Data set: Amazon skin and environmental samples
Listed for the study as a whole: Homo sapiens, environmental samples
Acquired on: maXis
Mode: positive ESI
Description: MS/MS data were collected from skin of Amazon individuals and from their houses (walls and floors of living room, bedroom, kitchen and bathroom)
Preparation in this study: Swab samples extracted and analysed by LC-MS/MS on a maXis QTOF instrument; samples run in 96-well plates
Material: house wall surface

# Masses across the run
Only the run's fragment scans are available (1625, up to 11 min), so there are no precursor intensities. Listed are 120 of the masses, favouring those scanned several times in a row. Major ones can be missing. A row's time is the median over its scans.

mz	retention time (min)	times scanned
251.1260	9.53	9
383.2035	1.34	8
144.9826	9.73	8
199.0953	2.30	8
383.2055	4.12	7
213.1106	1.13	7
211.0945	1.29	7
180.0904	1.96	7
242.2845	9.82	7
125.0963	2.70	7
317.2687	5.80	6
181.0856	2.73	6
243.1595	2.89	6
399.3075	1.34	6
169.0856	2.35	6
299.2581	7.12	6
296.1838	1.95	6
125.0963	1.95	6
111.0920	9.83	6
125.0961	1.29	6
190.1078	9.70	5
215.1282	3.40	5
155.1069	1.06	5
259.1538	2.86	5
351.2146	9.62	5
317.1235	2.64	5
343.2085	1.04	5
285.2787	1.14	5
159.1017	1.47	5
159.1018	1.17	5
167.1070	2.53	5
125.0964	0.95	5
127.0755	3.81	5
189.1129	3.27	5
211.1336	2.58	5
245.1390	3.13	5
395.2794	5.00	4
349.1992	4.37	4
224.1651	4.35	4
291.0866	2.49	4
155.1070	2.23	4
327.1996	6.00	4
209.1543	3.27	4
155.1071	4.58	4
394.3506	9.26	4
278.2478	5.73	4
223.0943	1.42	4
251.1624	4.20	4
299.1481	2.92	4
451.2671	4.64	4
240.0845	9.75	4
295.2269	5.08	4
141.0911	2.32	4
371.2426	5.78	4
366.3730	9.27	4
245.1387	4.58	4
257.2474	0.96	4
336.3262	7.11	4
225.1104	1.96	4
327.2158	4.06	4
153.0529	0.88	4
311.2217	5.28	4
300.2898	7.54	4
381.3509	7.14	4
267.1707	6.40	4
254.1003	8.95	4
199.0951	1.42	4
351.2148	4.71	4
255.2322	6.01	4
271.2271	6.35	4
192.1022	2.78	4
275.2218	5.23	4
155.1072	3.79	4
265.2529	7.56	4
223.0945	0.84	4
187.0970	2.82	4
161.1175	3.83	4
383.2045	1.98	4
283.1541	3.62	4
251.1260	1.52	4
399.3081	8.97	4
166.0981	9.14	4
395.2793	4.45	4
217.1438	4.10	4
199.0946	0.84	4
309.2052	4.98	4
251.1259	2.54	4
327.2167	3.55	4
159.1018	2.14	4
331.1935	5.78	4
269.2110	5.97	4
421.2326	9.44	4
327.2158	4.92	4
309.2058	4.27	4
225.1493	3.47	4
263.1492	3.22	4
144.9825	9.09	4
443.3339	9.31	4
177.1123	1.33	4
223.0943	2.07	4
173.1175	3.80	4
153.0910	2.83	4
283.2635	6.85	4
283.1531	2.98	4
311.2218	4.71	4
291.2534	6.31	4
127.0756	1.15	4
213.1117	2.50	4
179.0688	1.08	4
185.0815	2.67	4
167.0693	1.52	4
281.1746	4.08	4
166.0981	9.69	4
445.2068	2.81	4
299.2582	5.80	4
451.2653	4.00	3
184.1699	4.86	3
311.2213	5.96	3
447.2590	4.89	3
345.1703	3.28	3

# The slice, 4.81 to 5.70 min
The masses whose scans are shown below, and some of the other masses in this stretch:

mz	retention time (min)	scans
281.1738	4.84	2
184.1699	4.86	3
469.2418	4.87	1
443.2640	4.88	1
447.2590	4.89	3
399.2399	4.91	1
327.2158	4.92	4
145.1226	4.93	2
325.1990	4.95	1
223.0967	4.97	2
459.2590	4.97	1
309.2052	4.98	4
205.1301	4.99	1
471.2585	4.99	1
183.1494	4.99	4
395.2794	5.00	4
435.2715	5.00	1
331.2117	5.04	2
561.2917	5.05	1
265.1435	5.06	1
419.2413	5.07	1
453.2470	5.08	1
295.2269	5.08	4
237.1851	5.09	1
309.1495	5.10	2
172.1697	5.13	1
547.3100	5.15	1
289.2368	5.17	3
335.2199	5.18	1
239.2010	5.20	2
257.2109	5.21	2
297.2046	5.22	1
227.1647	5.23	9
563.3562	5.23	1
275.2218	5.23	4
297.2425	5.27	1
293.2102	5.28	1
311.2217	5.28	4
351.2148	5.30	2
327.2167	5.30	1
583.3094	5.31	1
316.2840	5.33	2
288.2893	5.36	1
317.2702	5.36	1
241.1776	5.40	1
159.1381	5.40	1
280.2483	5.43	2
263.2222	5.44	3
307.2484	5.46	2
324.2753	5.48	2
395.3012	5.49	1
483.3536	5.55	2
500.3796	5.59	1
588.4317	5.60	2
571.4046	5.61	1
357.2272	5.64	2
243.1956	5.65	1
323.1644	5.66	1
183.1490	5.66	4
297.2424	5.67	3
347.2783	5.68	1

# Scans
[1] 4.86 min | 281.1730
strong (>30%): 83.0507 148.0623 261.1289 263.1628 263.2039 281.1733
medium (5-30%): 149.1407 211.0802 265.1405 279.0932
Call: The ion is C16H25O4+. This scan alone may not settle the call. Some main peaks are unassigned, so the spectrum may be mixed.

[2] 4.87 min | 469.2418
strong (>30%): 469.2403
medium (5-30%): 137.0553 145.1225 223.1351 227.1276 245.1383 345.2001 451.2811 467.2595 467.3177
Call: The ion is C22H38NaO9+. This ion alone may not settle the call.

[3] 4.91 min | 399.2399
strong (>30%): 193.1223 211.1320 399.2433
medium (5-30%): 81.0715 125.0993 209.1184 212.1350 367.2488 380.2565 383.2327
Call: No annotation.

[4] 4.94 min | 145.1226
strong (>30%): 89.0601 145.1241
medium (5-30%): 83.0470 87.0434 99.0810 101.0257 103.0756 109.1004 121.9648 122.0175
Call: Mass differences fit 2 H2O to 109.1004, C3H6 to 103.0756, C2H6O to 99.0810, C4H8 to 89.0601. Low-mass fragments fit 99.0810 C6H11O+, 89.0601 C4H9O2+, 87.0434 C4H7O2+.

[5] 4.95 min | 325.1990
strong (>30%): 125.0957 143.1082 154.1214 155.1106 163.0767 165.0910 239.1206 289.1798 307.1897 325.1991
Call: [M+Na]+ of C16H30O5; best candidate, uncertain: Gemcabene, CC(C)(CCCCOCCCCC(C)(C)C(=O)O)C(=O)O.

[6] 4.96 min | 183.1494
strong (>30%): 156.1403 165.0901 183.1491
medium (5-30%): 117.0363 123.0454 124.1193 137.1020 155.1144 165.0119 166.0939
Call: Tentative composition C10H19N2O+. Some main peaks are unassigned, so the spectrum may be mixed.

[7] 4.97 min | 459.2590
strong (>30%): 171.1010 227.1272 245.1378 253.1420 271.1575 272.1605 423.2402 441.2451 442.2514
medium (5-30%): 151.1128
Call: Low-mass fragments fit 151.1128 C10H15O+.

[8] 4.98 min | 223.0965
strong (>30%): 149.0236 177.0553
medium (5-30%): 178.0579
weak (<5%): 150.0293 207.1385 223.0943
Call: [M+H]+ of C12H14O4; best candidate, uncertain: Diethyl phthalate, CCOC(=O)c1ccccc1C(=O)OCC. This scan alone may not settle the call.
Candidates for C12H14O4 [M+H]+, with the chance of each: Diethyl phthalate, CCOC(=O)c1ccccc1C(=O)OCC, p=0.52; Monobutyl phthalate, CCCCOC(=O)c1ccccc1C(=O)O, p=0.04; not listed, p=0.44
Assigned peaks: 149.0236 C8H5O3+ loss of C4H10O; 177.0553 C10H9O3+ loss of C2H6O; 223.0943 C12H15O4+ precursor

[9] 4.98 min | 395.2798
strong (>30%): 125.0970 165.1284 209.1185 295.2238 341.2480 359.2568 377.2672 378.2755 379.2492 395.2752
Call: The ion is C23H39O5+.
Assigned peaks: 125.0970 C8H13O+; 165.1284 C11H17O+; 209.1185 C12H17O3+; 341.2480 C23H33O2+ loss of 3 H2O; 359.2568 C23H35O3+ loss of 2 H2O; 377.2672 C23H37O4+ loss of H2O; 378.2755 C23H38O4+•; 379.2492 C22H35O5+ loss of CH4; 395.2752 C23H39O5+ precursor

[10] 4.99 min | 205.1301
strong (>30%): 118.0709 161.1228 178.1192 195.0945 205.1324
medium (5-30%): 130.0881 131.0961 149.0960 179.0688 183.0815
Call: Tentative composition C10H18N2NaO+. This ion alone may not settle the call. Some main peaks are unassigned, so the spectrum may be mixed.

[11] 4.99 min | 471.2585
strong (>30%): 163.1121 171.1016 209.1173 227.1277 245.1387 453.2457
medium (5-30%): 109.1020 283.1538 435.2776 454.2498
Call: Candidate ion formulas, none certain: C23H36N4NaO5+, score 0.11. Mass differences fit H2O to 453.2457. Low-mass fragments fit 163.1121 C11H15O+, 109.1020 C8H13+.

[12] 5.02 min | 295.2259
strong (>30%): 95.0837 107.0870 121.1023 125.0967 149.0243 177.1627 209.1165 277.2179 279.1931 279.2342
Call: The ion is C18H31O3+. This scan alone may not settle the call.

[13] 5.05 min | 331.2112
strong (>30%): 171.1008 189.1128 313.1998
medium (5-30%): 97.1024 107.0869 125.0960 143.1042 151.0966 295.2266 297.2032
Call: C17H31O6+; most likely C17H30O6 as [M+H]+. No structure assigned.
Assigned peaks: 125.0960 C8H13O+; 151.0966 C6H15O4+; 171.1008 C9H15O3+; 189.1128 C9H17O4+; 313.1998 C17H29O5+ loss of H2O

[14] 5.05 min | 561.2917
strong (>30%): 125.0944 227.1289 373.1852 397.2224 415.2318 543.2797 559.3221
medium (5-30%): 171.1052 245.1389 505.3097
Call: Mass differences fit H2O to 543.2797, C6H10O4 to 415.2318.

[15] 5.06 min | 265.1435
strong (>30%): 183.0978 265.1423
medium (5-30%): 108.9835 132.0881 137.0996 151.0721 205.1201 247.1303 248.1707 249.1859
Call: C15H21O4+; most likely C15H20O4 as [M+H]+. No structure assigned. Some main peaks are unassigned, so the spectrum may be mixed.

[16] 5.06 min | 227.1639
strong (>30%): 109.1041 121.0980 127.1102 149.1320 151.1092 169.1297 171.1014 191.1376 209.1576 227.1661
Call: Mass differences fit C4H8 to 171.1014. Low-mass fragments fit 149.1320 C11H17+.

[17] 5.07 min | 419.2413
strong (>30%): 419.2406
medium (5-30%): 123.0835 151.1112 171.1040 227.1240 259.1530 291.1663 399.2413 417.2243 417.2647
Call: Tentative composition C22H36NaO6+.

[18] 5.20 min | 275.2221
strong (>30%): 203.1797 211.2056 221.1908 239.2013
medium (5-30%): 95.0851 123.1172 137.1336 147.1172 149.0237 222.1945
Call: C15H31O4+; most likely C15H30O4 as [M+H]+. No structure assigned.
Assigned peaks: 95.0851 C7H11+; 123.1172 C9H15+; 147.1172 C11H15+; 203.1797 C15H23+; 211.2056 C14H27O+ loss of CH2O2 + H2O; 221.1908 C15H25O+ loss of 3 H2O; 239.2013 C15H27O2+ loss of 2 H2O

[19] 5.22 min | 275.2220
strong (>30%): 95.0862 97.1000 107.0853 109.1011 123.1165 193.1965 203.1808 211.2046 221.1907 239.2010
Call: C15H31O4+; most likely C15H30O4 as [M+H]+. No structure assigned.
Assigned peaks: 95.0862 C7H11+; 107.0853 C8H11+; 109.1011 C8H13+; 123.1165 C9H15+; 211.2046 C14H27O+ loss of CH2O2 + H2O; 221.1907 C15H25O+ loss of 3 H2O; 239.2010 C15H27O2+ loss of 2 H2O

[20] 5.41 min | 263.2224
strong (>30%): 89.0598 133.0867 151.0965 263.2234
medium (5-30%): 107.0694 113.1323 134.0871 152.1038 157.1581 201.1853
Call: C14H31O4+; most likely C14H30O4 as [M+H]+. No structure assigned. Likely class: Organooxygen compounds.
Candidates for C14H30O4 [M+H]+, with the chance of each: 2-[2-(2-octoxyethoxy)ethoxy]ethanol, CCCCCCCCOCCOCCOCCO, p=0.50; 2-[2-[2-(2-ethylhexoxy)ethoxy]ethoxy]ethanol, CCCCC(CC)COCCOCCOCCO, p=0.04; not listed, p=0.46
Assigned peaks: 107.0694 C4H11O3+; 113.1323 C8H17+; 151.0965 C6H15O4+; 157.1581 C10H21O+; 201.1853 C12H25O2+ loss of C2H6O2; 263.2234 C14H31O4+ precursor

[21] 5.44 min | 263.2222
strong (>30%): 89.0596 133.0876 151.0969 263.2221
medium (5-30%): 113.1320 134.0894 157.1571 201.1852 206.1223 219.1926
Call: C14H31O4+; most likely C14H30O4 as [M+H]+. No structure assigned. Likely class: Organooxygen compounds.
Candidates for C14H30O4 [M+H]+, with the chance of each: 2-[2-(2-octoxyethoxy)ethoxy]ethanol, CCCCCCCCOCCOCCOCCO, p=0.50; 2-[2-[2-(2-ethylhexoxy)ethoxy]ethoxy]ethanol, CCCCC(CC)COCCOCCOCCO, p=0.04; not listed, p=0.46
Assigned peaks: 113.1320 C8H17+; 151.0969 C6H15O4+; 201.1852 C12H25O2+ loss of C2H6O2; 263.2221 C14H31O4+ precursor

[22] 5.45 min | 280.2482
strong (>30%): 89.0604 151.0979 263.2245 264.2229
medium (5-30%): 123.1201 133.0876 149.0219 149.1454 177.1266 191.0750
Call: Elutes with scan 20, and the two masses fit one molecule, C14H30O4, as [M+H]+ there and [M+NH4]+ here. The ion is then C14H34NO4+.

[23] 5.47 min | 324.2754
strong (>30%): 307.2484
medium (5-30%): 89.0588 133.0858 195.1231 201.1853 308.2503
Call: C16H38NO5+; most likely C16H34O5 as [M+NH4]+. No structure assigned. Likely class: Organooxygen compounds.
Candidates for C16H34O5 [M+NH4]+, with the chance of each: CCCCCCCCOCCOCCOCCOCCO, p=0.47; 2-[2-[2-[2-(6-methylheptoxy)ethoxy]ethoxy]ethoxy]ethanol, CC(C)CCCCCOCCOCCOCCOCCO, p=0.11; 2-[2-[2-[2-(5-methylheptoxy)ethoxy]ethoxy]ethoxy]ethanol, CCC(C)CCCCOCCOCCOCCOCCO, p=0.09; 2-[2-[2-[2-(3-methylheptoxy)ethoxy]ethoxy]ethoxy]ethanol, CCCCC(C)CCOCCOCCOCCOCCO, p=0.06; not listed, p=0.27
Assigned peaks: 89.0588 C4H9O2+; 133.0858 C6H13O3+; 195.1231 C8H19O5+; 307.2484 C16H35O5+ loss of NH3

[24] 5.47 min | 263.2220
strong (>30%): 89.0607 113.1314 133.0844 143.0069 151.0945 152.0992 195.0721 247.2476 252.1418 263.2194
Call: Tentative composition C14H31O4+. This scan alone may not settle the call. Some main peaks are unassigned, so the spectrum may be mixed.

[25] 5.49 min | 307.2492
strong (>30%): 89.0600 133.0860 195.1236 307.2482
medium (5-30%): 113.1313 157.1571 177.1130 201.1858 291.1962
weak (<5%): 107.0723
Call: Comes out with scan 23, and together they fit one molecule, C16H34O5, as [M+NH4]+ there and [M+H]+ here. [M+H]+ of C16H34O5; best candidate, uncertain: CCCCCCCCOCCOCCOCCOCCO. Likely class: Organooxygen compounds.
Candidates for C16H34O5 [M+H]+, with the chance of each: CCCCCCCCOCCOCCOCCOCCO, p=0.56; not listed, p=0.44
Assigned peaks: 89.0600 C4H9O2+; 133.0860 C6H13O3+; 177.1130 C8H17O4+; 195.1236 C8H19O5+; 201.1858 C12H25O2+; 307.2482 C16H35O5+ precursor

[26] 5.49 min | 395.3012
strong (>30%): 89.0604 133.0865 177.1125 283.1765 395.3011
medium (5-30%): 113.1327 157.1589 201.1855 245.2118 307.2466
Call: C20H43O7+; most likely C20H42O7 as [M+H]+. No structure assigned. Likely class: Organooxygen compounds.
Candidates for C20H42O7 [M+H]+, with the chance of each: CCCCCCCCOCCOCCOCCOCCOCCOCCO, p=0.27; not listed, p=0.73
Assigned peaks: 89.0604 C4H9O2+; 113.1327 C8H17+; 133.0865 C6H13O3+; 157.1589 C10H21O+; 177.1125 C8H17O4+; 201.1855 C12H25O2+; 245.2118 C14H29O3+; 283.1765 C12H27O7+; 307.2466 C16H35O5+ loss of C4H8O2; 395.3011 C20H43O7+ precursor

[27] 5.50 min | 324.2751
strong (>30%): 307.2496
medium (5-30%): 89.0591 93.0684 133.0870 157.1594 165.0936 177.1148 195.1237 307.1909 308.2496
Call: Elutes with scan 25, and together they fit one molecule, C16H34O5, as [M+H]+ there and [M+NH4]+ here. That would make the ion C16H38NO5+.
Candidates for C16H34O5 [M+NH4]+, with the chance of each: CCCCCCCCOCCOCCOCCOCCO, p=0.50; not listed, p=0.50
Assigned peaks: 89.0591 C4H9O2+; 133.0870 C6H13O3+; 157.1594 C10H21O+; 195.1237 C8H19O5+; 307.2496 C16H35O5+ loss of NH3

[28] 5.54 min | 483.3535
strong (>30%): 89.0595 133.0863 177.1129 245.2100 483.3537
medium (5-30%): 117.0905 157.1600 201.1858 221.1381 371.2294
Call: C24H51O9+; most likely C24H50O9 as [M+H]+. No structure assigned. Likely class: Organooxygen compounds.
Candidates for C24H50O9 [M+H]+, with the chance of each: CCCCCCCCOCCOCCOCCOCCOCCOCCOCCOCCO, p=0.27; not listed, p=0.73
Assigned peaks: 89.0595 C4H9O2+; 117.0905 C6H13O2+; 133.0863 C6H13O3+; 177.1129 C8H17O4+; 201.1858 C12H25O2+; 221.1381 C10H21O5+; 245.2100 C14H29O3+; 371.2294 C16H35O9+; 483.3537 C24H51O9+ precursor

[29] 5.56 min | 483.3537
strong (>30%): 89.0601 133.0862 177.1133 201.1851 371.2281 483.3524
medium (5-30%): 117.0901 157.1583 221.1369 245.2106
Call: C24H51O9+; most likely C24H50O9 as [M+H]+. No structure assigned. Likely class: Organooxygen compounds.
Candidates for C24H50O9 [M+H]+, with the chance of each: CCCCCCCCOCCOCCOCCOCCOCCOCCOCCOCCO, p=0.27; not listed, p=0.73
Assigned peaks: 89.0601 C4H9O2+; 117.0901 C6H13O2+; 133.0862 C6H13O3+; 157.1583 C10H21O+; 177.1133 C8H17O4+; 201.1851 C12H25O2+; 245.2106 C14H29O3+; 371.2281 C16H35O9+; 483.3524 C24H51O9+ precursor

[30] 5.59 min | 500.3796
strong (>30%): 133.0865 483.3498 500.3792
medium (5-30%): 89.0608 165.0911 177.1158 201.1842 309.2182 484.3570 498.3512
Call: Elutes with scan 28, and together they fit one molecule, C24H50O9, as [M+H]+ there and [M+NH4]+ here. So this ion is probably C24H54NO9+.
Candidates for C24H50O9 [M+NH4]+, with the chance of each: CCCCCCCCOCCOCCOCCOCCOCCOCCOCCOCCO, p=0.11; not listed, p=0.89
Assigned peaks: 133.0865 C6H13O3+; 165.0911 C10H13O2+; 177.1158 C11H15NO+•; 201.1842 C12H25O2+; 483.3498 C24H51O9+ loss of NH3; 500.3792 C24H54NO9+ precursor

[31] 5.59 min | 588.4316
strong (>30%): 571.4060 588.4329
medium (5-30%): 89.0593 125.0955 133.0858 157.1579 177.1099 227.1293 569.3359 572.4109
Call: Tentative composition C28H62NO11+.
Candidates for C28H58O11 [M+NH4]+, with the chance of each: CCCCCCCCOCCOCCOCCOCCOCCOCCOCCOCCOCCOCCO, p=0.29; not listed, p=0.71
Assigned peaks: 89.0593 C4H9O2+; 125.0955 C8H13O+; 133.0858 C6H13O3+; 157.1579 C10H21O+; 227.1293 C12H19O4+; 571.4060 C28H59O11+ loss of NH3; 588.4329 C28H62NO11+ precursor

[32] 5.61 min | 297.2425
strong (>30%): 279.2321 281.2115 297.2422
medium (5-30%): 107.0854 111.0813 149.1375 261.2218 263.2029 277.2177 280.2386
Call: The ion is C18H33O3+.
Assigned peaks: 107.0854 C8H11+; 111.0813 C7H11O+; 261.2218 C18H29O+ loss of 2 H2O; 279.2321 C18H31O2+ loss of H2O; 281.2115 C17H29O3+ loss of CH4; 297.2422 C18H33O3+ precursor

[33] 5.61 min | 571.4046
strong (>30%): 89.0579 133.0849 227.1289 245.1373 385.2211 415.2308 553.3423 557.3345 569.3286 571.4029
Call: Tentative composition C28H59O11+. This scan alone may not settle the call. Some main peaks are unassigned, so the spectrum may be mixed.

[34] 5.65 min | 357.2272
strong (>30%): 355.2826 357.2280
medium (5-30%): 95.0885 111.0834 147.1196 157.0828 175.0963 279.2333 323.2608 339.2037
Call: Unknown.

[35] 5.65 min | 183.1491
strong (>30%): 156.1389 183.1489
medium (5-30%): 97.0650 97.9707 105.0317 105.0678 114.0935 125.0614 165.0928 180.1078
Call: C10H19N2O+; most likely C10H18N2O as [M+H]+. No structure assigned.

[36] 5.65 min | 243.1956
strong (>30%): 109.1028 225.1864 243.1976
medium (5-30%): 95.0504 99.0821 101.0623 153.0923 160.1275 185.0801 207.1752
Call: Mass differences fit 2 H2O to 207.1752.

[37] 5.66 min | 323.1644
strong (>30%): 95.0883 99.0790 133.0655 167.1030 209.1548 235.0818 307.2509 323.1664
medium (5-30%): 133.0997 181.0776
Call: Tentative composition C21H23O3+. This scan alone may not settle the call. Some main peaks are unassigned, so the spectrum may be mixed.

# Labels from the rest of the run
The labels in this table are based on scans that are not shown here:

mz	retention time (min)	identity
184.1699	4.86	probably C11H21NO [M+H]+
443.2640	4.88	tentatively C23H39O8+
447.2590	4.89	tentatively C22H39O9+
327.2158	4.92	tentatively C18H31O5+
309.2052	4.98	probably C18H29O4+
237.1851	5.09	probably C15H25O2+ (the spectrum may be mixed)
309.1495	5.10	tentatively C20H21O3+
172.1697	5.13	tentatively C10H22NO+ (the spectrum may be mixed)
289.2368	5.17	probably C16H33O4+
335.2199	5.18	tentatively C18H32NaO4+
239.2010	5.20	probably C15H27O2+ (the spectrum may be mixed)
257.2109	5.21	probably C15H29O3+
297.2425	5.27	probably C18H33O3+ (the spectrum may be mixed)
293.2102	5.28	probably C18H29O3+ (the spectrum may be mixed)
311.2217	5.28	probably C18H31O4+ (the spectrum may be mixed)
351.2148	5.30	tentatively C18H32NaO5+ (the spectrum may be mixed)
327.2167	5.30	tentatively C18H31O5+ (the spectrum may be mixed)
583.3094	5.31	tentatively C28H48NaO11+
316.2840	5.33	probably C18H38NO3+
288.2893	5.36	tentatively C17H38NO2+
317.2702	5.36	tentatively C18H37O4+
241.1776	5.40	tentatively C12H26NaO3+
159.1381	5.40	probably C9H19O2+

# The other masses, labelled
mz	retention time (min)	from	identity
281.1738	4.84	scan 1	probably C16H25O4+ (the spectrum may be mixed)
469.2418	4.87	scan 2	probably C22H38NaO9+
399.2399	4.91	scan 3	unknown
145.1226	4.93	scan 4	unknown
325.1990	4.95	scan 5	tentatively Gemcabene, C16H30O5 [M+Na]+
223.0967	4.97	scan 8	tentatively Diethyl phthalate, C12H14O4 [M+H]+, usually a lab contaminant
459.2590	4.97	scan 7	unknown
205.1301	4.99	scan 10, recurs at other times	tentatively C10H18N2NaO+ (the spectrum may be mixed) (perhaps background, or a peak's tail)
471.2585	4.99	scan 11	unknown
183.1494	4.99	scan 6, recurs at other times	tentatively C10H19N2O+ (the spectrum may be mixed) (perhaps background, or a peak's tail)
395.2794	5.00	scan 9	C23H39O5+
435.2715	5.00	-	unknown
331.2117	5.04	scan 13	probably C17H30O6 [M+H]+
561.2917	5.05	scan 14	unknown
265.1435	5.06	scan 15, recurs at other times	probably C15H20O4 [M+H]+ (the spectrum may be mixed) (perhaps background, or a peak's tail)
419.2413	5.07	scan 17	tentatively C22H36NaO6+
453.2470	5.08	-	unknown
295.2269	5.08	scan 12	probably C18H31O3+
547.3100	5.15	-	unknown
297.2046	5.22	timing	probably [M+Na]+ of the molecule that gives 275.2218 (C15H30O4)
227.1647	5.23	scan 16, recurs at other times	unknown (perhaps background, or a peak's tail)
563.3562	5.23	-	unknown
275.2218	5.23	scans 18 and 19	probably C15H30O4 [M+H]+
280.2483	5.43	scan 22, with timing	probably [M+NH4]+ of the molecule that gives 263.2222 (C14H30O4)
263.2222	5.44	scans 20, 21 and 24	probably C14H30O4 [M+H]+
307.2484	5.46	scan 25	tentatively CCCCCCCCOCCOCCOCCOCCO, C16H34O5 [M+H]+, usually a lab contaminant
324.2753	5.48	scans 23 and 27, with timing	probably [M+NH4]+ of the molecule that gives 307.2484 (tentatively CCCCCCCCOCCOCCOCCOCCO), usually a lab contaminant
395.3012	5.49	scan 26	probably C20H42O7 [M+H]+
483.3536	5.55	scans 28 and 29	probably C24H50O9 [M+H]+
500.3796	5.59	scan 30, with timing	probably [M+NH4]+ of the molecule that gives 483.3536 (C24H50O9)
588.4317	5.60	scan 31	tentatively C28H62NO11+
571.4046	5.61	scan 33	tentatively C28H59O11+ (the spectrum may be mixed)
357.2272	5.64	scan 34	unknown
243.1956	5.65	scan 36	unknown
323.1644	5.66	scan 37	tentatively C21H23O3+ (the spectrum may be mixed)
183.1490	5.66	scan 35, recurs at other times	probably C10H18N2O [M+H]+ (perhaps background, or a peak's tail)
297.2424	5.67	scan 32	C18H33O3+
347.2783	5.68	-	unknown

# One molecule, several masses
- At 5.23 min, 2 masses probably come from one molecule, C15H30O4: 275.2218 [M+H]+ and 297.2046 [M+Na]+.
- At 5.44 min, 2 masses probably come from one molecule, C14H30O4: 263.2222 [M+H]+ and 280.2483 [M+NH4]+.
- At 5.46 min, 2 masses probably come from one molecule, tentatively CCCCCCCCOCCOCCOCCOCCO (C16H34O5), usually a lab contaminant: 307.2484 [M+H]+ and 324.2753 [M+NH4]+.
- At 5.55 min, 2 masses probably come from one molecule, C24H50O9: 483.3536 [M+H]+ and 500.3796 [M+NH4]+.